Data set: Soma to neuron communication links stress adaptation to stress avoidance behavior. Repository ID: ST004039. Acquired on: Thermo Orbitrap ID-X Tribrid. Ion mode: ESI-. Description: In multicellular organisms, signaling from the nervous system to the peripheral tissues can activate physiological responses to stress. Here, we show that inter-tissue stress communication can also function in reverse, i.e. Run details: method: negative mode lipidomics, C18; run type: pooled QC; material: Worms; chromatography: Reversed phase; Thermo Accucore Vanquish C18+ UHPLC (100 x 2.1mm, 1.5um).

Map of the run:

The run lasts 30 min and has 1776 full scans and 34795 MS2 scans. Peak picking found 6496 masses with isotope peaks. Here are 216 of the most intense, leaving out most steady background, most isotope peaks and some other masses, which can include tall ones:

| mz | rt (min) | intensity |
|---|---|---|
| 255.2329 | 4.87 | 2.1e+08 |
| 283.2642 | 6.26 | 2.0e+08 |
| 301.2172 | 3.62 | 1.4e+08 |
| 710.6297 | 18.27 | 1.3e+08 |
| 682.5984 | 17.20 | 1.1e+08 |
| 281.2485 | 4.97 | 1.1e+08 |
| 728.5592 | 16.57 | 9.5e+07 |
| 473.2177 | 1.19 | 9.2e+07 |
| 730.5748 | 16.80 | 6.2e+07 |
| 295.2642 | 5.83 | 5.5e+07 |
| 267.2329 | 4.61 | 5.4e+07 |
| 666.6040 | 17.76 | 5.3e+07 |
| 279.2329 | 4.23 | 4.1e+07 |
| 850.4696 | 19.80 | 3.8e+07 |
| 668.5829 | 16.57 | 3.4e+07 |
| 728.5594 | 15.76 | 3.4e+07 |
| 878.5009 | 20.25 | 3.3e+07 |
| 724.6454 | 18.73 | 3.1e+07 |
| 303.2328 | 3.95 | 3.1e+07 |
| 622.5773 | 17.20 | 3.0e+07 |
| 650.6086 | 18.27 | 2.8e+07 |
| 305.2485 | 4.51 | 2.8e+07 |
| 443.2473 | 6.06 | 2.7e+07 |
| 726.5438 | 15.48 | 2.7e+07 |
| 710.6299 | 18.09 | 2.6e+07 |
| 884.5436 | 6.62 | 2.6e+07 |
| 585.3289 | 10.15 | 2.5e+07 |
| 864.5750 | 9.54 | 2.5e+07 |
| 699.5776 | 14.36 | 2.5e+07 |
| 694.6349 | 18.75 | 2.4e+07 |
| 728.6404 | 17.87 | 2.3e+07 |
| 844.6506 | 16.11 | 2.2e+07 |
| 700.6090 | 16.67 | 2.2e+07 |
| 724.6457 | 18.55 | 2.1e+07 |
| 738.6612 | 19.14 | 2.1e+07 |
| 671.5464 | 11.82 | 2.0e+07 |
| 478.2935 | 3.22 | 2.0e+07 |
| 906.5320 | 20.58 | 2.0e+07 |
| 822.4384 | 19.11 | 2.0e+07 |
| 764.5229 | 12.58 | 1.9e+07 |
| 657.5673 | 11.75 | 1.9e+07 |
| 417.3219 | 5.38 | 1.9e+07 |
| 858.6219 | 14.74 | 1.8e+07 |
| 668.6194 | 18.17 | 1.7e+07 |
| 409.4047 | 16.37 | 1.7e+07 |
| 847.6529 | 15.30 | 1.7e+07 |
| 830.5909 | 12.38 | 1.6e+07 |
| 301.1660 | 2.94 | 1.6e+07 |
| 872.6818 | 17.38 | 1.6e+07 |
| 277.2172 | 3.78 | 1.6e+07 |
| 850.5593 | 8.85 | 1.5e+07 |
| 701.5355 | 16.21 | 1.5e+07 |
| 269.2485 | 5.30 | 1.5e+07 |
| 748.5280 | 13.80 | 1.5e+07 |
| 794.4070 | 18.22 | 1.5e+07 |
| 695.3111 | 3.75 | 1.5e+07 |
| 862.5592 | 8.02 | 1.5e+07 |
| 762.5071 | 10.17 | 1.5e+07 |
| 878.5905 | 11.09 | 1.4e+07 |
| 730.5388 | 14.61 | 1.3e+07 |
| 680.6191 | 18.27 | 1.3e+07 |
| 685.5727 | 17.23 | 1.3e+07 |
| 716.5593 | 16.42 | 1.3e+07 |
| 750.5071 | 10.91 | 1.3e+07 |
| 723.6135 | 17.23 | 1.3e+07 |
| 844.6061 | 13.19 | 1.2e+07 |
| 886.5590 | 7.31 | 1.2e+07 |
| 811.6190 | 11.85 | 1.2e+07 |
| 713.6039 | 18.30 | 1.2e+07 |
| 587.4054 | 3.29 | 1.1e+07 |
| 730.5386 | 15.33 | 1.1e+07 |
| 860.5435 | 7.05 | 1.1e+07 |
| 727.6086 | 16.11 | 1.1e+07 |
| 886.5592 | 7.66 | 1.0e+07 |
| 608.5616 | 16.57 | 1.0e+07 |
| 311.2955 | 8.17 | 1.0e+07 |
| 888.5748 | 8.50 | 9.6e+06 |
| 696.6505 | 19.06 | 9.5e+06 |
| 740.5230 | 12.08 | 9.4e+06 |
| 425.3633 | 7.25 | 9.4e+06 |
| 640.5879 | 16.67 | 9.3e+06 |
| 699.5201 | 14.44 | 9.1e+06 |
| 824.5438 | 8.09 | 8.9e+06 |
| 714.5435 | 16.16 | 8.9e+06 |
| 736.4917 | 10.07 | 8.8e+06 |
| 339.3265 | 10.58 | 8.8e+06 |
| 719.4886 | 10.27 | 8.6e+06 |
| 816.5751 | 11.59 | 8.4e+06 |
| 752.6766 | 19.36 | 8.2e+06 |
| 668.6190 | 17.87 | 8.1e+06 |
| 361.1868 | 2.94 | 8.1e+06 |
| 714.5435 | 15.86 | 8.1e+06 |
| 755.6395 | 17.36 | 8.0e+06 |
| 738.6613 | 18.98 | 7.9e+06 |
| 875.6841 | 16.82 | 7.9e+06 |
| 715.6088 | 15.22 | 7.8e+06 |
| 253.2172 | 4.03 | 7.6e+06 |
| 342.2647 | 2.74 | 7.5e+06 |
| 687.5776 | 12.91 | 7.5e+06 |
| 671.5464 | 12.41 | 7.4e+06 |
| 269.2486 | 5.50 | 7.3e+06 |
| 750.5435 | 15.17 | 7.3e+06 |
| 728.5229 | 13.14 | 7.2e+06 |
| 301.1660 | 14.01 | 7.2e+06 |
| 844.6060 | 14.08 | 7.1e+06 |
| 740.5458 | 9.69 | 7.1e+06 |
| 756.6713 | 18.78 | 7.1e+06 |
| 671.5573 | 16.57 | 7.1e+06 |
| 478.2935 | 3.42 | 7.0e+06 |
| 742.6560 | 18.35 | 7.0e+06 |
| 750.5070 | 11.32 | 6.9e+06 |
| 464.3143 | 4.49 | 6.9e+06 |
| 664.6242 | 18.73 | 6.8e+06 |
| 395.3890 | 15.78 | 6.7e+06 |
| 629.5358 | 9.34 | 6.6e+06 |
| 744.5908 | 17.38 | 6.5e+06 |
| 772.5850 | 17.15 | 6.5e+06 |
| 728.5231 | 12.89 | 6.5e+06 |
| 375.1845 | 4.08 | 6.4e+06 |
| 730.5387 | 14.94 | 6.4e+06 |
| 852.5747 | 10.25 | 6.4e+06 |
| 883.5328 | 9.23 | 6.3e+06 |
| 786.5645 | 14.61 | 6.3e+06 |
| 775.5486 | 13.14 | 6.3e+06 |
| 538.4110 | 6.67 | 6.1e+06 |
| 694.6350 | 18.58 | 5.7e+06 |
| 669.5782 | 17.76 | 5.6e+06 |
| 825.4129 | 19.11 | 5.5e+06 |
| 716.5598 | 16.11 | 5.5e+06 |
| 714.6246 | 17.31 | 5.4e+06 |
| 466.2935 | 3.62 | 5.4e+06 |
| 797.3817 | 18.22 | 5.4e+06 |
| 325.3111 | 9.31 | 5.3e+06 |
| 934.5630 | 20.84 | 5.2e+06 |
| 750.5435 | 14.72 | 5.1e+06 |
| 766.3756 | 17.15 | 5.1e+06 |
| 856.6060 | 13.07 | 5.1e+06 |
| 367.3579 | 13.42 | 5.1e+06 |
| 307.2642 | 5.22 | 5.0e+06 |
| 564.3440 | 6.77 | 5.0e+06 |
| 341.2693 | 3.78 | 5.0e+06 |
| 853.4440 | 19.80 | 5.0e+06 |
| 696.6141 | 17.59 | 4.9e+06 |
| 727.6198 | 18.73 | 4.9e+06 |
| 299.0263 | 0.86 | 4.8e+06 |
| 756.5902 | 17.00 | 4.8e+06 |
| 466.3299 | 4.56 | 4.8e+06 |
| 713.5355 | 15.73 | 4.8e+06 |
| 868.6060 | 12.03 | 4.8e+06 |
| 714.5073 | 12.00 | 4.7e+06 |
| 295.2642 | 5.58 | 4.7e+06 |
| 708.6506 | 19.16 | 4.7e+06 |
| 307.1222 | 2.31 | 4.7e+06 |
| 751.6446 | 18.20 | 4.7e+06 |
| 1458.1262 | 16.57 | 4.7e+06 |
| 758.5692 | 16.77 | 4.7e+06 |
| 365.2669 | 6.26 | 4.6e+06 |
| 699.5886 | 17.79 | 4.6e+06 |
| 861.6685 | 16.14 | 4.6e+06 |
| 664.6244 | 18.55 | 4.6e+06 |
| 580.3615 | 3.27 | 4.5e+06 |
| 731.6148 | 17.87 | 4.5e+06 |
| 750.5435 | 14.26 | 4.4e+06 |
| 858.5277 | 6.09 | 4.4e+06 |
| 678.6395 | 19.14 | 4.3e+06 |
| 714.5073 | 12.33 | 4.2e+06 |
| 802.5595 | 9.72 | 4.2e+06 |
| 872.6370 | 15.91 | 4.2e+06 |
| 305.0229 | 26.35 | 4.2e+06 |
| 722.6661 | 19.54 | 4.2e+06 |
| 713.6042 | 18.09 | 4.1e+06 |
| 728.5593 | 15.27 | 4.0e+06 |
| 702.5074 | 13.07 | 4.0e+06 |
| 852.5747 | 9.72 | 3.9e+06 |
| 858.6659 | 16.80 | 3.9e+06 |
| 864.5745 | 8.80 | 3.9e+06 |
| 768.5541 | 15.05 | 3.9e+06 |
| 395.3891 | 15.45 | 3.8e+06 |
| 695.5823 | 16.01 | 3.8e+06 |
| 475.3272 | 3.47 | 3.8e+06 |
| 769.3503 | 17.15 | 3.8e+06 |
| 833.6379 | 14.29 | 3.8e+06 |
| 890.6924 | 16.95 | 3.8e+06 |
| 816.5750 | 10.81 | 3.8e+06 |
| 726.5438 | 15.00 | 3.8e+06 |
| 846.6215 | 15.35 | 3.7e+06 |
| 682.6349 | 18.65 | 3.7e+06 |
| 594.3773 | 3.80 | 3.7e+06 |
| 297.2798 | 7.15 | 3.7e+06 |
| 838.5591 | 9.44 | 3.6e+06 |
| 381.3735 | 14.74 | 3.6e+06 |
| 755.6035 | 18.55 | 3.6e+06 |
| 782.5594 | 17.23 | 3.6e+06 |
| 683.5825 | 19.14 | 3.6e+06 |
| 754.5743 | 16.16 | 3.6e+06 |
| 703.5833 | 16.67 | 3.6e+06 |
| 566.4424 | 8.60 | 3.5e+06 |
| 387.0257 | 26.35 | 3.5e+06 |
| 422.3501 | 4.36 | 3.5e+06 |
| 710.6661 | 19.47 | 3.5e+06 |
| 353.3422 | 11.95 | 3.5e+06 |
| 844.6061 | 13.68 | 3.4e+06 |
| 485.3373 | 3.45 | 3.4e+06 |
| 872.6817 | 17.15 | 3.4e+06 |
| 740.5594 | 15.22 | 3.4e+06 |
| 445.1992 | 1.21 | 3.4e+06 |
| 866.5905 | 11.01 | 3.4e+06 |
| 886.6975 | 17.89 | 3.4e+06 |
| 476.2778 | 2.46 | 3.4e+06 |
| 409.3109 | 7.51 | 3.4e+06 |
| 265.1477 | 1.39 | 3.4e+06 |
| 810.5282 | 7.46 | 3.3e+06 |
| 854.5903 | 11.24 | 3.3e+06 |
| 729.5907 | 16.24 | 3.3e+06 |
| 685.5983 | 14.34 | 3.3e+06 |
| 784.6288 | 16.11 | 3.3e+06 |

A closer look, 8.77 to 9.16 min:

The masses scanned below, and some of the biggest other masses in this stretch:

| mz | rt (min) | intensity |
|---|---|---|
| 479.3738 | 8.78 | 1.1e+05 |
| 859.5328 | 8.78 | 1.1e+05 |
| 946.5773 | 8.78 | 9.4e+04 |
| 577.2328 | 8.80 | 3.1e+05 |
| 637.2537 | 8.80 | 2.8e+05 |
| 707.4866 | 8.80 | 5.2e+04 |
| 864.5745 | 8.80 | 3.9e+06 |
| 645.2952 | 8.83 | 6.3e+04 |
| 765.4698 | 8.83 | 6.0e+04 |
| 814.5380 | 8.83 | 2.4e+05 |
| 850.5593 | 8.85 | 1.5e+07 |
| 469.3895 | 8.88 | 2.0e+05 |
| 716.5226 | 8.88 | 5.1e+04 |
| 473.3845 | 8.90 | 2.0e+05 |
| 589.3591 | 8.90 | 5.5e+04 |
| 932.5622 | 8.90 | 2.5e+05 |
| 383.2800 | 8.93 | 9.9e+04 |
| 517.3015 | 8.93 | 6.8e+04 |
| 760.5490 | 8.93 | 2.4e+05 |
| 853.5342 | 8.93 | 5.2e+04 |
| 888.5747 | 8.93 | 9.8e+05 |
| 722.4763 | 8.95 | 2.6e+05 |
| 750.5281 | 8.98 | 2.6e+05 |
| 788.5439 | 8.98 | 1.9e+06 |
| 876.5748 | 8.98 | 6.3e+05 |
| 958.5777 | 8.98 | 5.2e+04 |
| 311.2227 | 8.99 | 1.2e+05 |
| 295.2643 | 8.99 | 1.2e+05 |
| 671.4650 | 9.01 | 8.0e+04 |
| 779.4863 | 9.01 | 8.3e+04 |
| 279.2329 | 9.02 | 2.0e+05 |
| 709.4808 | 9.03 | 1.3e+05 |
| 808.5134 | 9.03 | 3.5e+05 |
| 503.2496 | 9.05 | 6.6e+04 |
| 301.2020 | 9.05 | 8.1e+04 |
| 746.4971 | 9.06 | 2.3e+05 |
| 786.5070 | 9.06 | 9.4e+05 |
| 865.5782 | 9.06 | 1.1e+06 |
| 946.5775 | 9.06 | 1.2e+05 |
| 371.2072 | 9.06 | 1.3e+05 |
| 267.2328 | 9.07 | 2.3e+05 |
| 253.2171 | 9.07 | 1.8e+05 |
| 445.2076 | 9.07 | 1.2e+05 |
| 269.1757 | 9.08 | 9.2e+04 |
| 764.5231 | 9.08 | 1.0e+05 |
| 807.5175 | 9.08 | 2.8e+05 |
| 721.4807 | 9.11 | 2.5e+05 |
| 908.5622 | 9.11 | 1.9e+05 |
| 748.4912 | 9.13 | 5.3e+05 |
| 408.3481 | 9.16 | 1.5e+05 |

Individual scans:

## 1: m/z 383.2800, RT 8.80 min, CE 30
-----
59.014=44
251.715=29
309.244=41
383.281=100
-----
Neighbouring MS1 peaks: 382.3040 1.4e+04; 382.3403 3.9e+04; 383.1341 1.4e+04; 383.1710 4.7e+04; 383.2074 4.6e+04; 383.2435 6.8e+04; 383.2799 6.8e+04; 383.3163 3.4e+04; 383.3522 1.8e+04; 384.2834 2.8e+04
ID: Ion formula C22H39O5-; adduct and structure open.
Fragment ions: 59.014: C2H3O2-; 309.244: C19H33O3- loss of C3H6O2; 383.281: precursor

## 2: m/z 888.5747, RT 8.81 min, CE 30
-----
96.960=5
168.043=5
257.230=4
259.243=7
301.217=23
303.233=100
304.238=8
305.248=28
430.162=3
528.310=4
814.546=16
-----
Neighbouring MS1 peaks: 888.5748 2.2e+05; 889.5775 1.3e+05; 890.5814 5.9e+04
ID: Likely formula C48H80NO8P ([M+CH3COO]-, ion C50H83NO10P-). Likely class: Glycerophospholipids.
Fragment ions: 168.043: C4H11NO4P-; 259.243: C19H31-; 301.217: C20H29O2-; 303.233: C20H31O2-; 305.248: C20H33O2-; 528.310: C27H47NO7P-

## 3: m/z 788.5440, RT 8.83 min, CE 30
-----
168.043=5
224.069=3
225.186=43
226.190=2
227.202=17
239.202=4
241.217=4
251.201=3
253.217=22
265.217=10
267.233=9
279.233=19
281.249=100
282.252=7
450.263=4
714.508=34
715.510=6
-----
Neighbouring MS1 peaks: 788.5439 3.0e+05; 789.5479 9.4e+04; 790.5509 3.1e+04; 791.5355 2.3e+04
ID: Lipid: PC 32:2 (C40H76NO8P, [M+CH3COO]-).
Fragment ions: 168.043: C4H11NO4P-; 225.186: C14H25O2-; 227.202: C14H27O2-; 253.217: C16H29O2-; 265.217: C17H29O2-; 267.233: C17H31O2-; 279.233: C18H31O2-; 281.249: C18H33O2-; 450.263: C21H41NO7P-; 714.508: C39H73NO8P- loss of C3H6O2

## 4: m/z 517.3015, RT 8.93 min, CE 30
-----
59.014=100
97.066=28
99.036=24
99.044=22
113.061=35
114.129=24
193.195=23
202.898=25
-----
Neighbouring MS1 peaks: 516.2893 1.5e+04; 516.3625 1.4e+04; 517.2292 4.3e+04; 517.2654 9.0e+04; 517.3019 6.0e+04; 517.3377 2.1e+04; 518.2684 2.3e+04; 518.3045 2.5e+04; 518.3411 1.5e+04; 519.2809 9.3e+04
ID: Formula: undetermined. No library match. The spectrum may be mixed.

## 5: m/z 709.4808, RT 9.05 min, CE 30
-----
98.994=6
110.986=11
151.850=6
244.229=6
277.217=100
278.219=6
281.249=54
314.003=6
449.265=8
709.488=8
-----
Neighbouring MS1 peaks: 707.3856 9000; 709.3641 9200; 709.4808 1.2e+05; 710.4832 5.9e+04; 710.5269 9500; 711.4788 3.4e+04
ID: Likely formula C40H71O8P ([M-H]-, ion C40H70O8P-). Likely class: Glycerophospholipids.
Candidates for C40H71O8P [M-H]-, with the chance of each: CCC=CCC=CCC=CCCCCCCCC(=O)OC(COC(=O)CCCCCCCC=CCCCCCCCC)COP(=O)(O)OC, p=0.48; not listed, p=0.52
Fragment ions: 110.986: CH4O4P-; 277.217: C18H29O2-; 281.249: C18H33O2-; 709.488: precursor

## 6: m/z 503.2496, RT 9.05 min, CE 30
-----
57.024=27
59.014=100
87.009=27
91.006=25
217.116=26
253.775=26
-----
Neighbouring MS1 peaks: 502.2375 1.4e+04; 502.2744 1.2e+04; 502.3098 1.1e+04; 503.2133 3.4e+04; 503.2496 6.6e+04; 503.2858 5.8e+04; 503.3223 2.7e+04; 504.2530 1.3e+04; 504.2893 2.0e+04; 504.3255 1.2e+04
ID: Ion formula probably C24H39O11-. This ion alone may not settle the call. The spectrum may be mixed.
Fragment ions: 59.014: C2H3O2-; 87.009: C3H3O3-

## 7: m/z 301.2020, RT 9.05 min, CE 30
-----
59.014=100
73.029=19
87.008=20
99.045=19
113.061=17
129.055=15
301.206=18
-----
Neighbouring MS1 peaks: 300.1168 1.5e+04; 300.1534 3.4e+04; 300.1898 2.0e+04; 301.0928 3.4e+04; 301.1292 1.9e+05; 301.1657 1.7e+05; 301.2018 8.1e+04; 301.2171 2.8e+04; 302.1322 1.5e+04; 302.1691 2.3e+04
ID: Ion formula probably C16H29O5-. The spectrum may be mixed.
Fragment ions: 59.014: C2H3O2-; 73.029: C3H5O2-; 87.008: C3H3O3-; 99.045: C5H7O2-; 113.061: C6H9O2-; 129.055: C6H9O3-

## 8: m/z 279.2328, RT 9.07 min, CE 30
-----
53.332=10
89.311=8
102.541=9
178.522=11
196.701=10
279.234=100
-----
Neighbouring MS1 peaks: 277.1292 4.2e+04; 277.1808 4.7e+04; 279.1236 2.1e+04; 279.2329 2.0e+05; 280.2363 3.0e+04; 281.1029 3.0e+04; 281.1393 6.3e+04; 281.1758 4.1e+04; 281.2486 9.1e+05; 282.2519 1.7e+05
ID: Ion formula C18H31O2-; adduct and structure open. This scan alone may not settle the call.

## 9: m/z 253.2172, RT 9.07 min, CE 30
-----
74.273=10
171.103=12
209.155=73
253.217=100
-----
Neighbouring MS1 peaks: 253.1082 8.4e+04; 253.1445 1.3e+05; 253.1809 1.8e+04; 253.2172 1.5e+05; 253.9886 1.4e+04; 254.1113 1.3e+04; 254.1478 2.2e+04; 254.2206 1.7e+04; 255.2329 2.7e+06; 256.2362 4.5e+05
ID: Ion formula C16H29O2-; adduct and structure open. Likely class: Fatty Acyls. Possibly formed in the source. The spectrum may be mixed.
Fragment ions: 209.155: C13H21O2- loss of C3H8; 253.217: precursor

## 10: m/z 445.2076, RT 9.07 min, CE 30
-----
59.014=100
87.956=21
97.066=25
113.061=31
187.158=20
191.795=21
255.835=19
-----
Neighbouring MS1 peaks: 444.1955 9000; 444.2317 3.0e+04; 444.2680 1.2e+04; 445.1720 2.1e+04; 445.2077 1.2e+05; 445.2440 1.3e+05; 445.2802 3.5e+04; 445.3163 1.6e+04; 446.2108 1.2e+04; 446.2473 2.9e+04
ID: Ion formula probably C21H33O10-. The spectrum may be mixed.
Fragment ions: 59.014: C2H3O2-; 97.066: C6H9O-; 113.061: C6H9O2-

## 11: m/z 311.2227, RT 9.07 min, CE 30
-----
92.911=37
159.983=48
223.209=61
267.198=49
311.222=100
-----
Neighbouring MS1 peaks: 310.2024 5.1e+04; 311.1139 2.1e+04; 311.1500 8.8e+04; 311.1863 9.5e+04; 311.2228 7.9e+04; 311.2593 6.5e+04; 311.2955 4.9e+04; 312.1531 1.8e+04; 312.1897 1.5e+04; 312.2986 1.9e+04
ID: Ion formula C18H31O4-; adduct and structure open. This scan alone may not settle the call. The spectrum may be mixed.

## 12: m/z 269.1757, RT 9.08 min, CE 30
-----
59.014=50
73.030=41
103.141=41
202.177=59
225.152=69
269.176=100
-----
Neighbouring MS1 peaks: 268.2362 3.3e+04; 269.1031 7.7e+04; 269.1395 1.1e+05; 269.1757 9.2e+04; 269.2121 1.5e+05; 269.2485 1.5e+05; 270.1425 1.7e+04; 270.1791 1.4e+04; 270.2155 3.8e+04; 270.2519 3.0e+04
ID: Ion formula probably C15H25O4-. The spectrum may be mixed.

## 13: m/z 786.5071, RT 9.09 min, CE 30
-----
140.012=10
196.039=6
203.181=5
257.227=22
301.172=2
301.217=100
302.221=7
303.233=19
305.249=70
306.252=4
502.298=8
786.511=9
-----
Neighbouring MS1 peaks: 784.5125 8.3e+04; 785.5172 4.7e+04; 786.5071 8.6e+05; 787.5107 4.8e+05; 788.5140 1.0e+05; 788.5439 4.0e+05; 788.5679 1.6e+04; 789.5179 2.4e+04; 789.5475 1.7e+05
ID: Level 3: PE 20:3_20:5 | C45H74NO8P | [M-H]-. Double-bond positions are not determined.
Fragment ions: 140.012: C2H7NO4P-; 196.039: C5H11NO5P-; 203.181: C15H23-; 257.227: C19H29-; 301.217: C20H29O2-; 303.233: C20H31O2-; 305.249: C20H33O2-; 786.511: precursor

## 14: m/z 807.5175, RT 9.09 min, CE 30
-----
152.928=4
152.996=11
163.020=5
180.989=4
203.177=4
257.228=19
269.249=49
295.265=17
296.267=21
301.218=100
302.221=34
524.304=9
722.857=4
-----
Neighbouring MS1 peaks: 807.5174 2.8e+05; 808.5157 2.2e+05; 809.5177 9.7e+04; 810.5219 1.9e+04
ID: PG 19:1_20:5, C45H77O10P, [M-H]-; phosphatidylglycerol (or its isomer BMP) by its class-specific fragments.
Fragment ions: 152.996: C3H6O5P-; 257.228: C19H29-; 269.249: C17H33O2-; 295.265: C19H35O2-; 301.218: C20H29O2-

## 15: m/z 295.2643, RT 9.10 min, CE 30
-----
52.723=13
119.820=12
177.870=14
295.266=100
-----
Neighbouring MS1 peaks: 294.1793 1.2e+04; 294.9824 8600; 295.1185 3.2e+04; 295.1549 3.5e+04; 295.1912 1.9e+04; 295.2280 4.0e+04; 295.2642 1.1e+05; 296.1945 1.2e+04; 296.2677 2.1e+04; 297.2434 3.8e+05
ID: Ion formula probably C19H35O2-. This scan alone may not settle the call. The spectrum may be mixed.

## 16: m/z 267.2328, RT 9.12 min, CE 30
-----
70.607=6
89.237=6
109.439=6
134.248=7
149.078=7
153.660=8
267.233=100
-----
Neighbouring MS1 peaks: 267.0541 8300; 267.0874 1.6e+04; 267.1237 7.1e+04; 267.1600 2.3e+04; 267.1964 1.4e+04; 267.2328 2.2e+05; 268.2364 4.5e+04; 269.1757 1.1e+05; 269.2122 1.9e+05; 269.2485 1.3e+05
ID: Ion formula probably C17H31O2-. This scan alone may not settle the call.

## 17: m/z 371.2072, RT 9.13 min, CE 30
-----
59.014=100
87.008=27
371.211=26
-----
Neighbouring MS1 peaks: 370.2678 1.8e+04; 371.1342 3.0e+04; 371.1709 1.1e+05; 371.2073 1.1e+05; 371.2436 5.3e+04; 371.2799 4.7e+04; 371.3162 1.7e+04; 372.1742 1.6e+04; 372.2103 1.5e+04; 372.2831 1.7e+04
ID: Ion formula probably C19H31O7-. The spectrum may be mixed.
Fragment ions: 59.014: C2H3O2-; 87.008: C3H3O3-; 371.211: precursor

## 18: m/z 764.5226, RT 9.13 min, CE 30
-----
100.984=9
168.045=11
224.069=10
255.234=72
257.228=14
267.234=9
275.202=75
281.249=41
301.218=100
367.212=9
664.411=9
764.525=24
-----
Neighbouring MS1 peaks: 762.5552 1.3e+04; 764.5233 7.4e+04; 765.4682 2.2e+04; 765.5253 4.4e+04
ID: Likely formula C43H76NO8P ([M-H]-, ion C43H75NO8P-). Likely class: Glycerophospholipids.
Fragment ions: 168.045: C11H6NO-; 224.069: C7H15NO5P-; 255.234: C16H31O2-; 257.228: C19H29-; 275.202: C18H27O2-; 281.249: C18H33O2-; 301.218: C20H29O2-; 764.525: precursor

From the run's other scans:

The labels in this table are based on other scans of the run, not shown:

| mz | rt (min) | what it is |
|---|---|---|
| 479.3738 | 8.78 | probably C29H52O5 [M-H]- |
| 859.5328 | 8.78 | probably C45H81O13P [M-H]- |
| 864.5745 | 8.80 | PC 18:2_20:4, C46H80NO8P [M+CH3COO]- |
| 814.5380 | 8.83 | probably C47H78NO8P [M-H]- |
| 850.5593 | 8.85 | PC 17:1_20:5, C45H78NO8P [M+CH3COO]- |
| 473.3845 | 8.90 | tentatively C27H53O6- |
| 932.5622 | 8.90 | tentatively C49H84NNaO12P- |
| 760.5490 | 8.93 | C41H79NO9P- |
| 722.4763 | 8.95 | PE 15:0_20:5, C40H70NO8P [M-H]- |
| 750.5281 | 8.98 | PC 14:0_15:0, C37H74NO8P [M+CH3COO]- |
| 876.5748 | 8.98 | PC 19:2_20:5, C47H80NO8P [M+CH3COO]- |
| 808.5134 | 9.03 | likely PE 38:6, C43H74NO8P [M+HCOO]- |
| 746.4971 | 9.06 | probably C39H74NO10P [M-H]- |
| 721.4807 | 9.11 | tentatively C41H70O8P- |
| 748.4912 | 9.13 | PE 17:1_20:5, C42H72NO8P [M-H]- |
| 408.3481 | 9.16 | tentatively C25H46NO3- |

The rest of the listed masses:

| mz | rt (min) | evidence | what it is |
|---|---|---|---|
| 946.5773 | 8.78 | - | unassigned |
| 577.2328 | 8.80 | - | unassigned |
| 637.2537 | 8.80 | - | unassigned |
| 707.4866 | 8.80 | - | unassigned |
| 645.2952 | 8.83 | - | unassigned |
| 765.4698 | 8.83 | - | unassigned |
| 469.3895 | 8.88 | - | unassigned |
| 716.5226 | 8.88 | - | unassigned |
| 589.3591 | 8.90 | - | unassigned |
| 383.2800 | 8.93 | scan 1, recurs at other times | C22H39O5- (perhaps background, or a peak's tail) |
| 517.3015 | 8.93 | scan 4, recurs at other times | unassigned (perhaps background, or a peak's tail) |
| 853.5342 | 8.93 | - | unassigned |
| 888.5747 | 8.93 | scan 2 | probably C48H80NO8P [M+CH3COO]- |
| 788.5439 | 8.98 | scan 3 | PC 32:2, C40H76NO8P [M+CH3COO]- |
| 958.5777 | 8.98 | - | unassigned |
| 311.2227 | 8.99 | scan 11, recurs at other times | probably C18H31O4- (the spectrum may be mixed) (perhaps background, or a peak's tail) |
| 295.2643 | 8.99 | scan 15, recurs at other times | tentatively C19H35O2- (the spectrum may be mixed) (perhaps background, or a peak's tail) |
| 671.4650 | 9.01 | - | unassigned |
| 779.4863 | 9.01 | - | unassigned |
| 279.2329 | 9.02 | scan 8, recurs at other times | probably C18H31O2- (perhaps background, or a peak's tail) |
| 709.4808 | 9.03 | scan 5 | probably C40H71O8P [M-H]- |
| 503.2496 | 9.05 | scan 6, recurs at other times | tentatively C24H39O11- (the spectrum may be mixed) (perhaps background, or a peak's tail) |
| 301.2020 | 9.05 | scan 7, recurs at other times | tentatively C16H29O5- (the spectrum may be mixed) (perhaps background, or a peak's tail) |
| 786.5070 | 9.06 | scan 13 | PE 20:3_20:5, C45H74NO8P [M-H]- |
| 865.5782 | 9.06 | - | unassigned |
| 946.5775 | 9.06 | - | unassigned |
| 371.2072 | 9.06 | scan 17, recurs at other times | tentatively C19H31O7- (the spectrum may be mixed) (perhaps background, or a peak's tail) |
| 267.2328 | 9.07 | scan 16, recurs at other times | tentatively C17H31O2- (perhaps background, or a peak's tail) |
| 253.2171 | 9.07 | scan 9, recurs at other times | C16H29O2- (the spectrum may be mixed) (perhaps background, or a peak's tail) |
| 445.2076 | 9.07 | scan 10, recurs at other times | tentatively C21H33O10- (the spectrum may be mixed) (perhaps background, or a peak's tail) |
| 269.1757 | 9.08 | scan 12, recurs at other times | tentatively C15H25O4- (the spectrum may be mixed) (perhaps background, or a peak's tail) |
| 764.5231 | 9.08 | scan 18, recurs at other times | probably C43H76NO8P [M-H]- (perhaps background, or a peak's tail) |
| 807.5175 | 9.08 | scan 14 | PG 19:1_20:5 or its isomer BMP, C45H77O10P [M-H]- |
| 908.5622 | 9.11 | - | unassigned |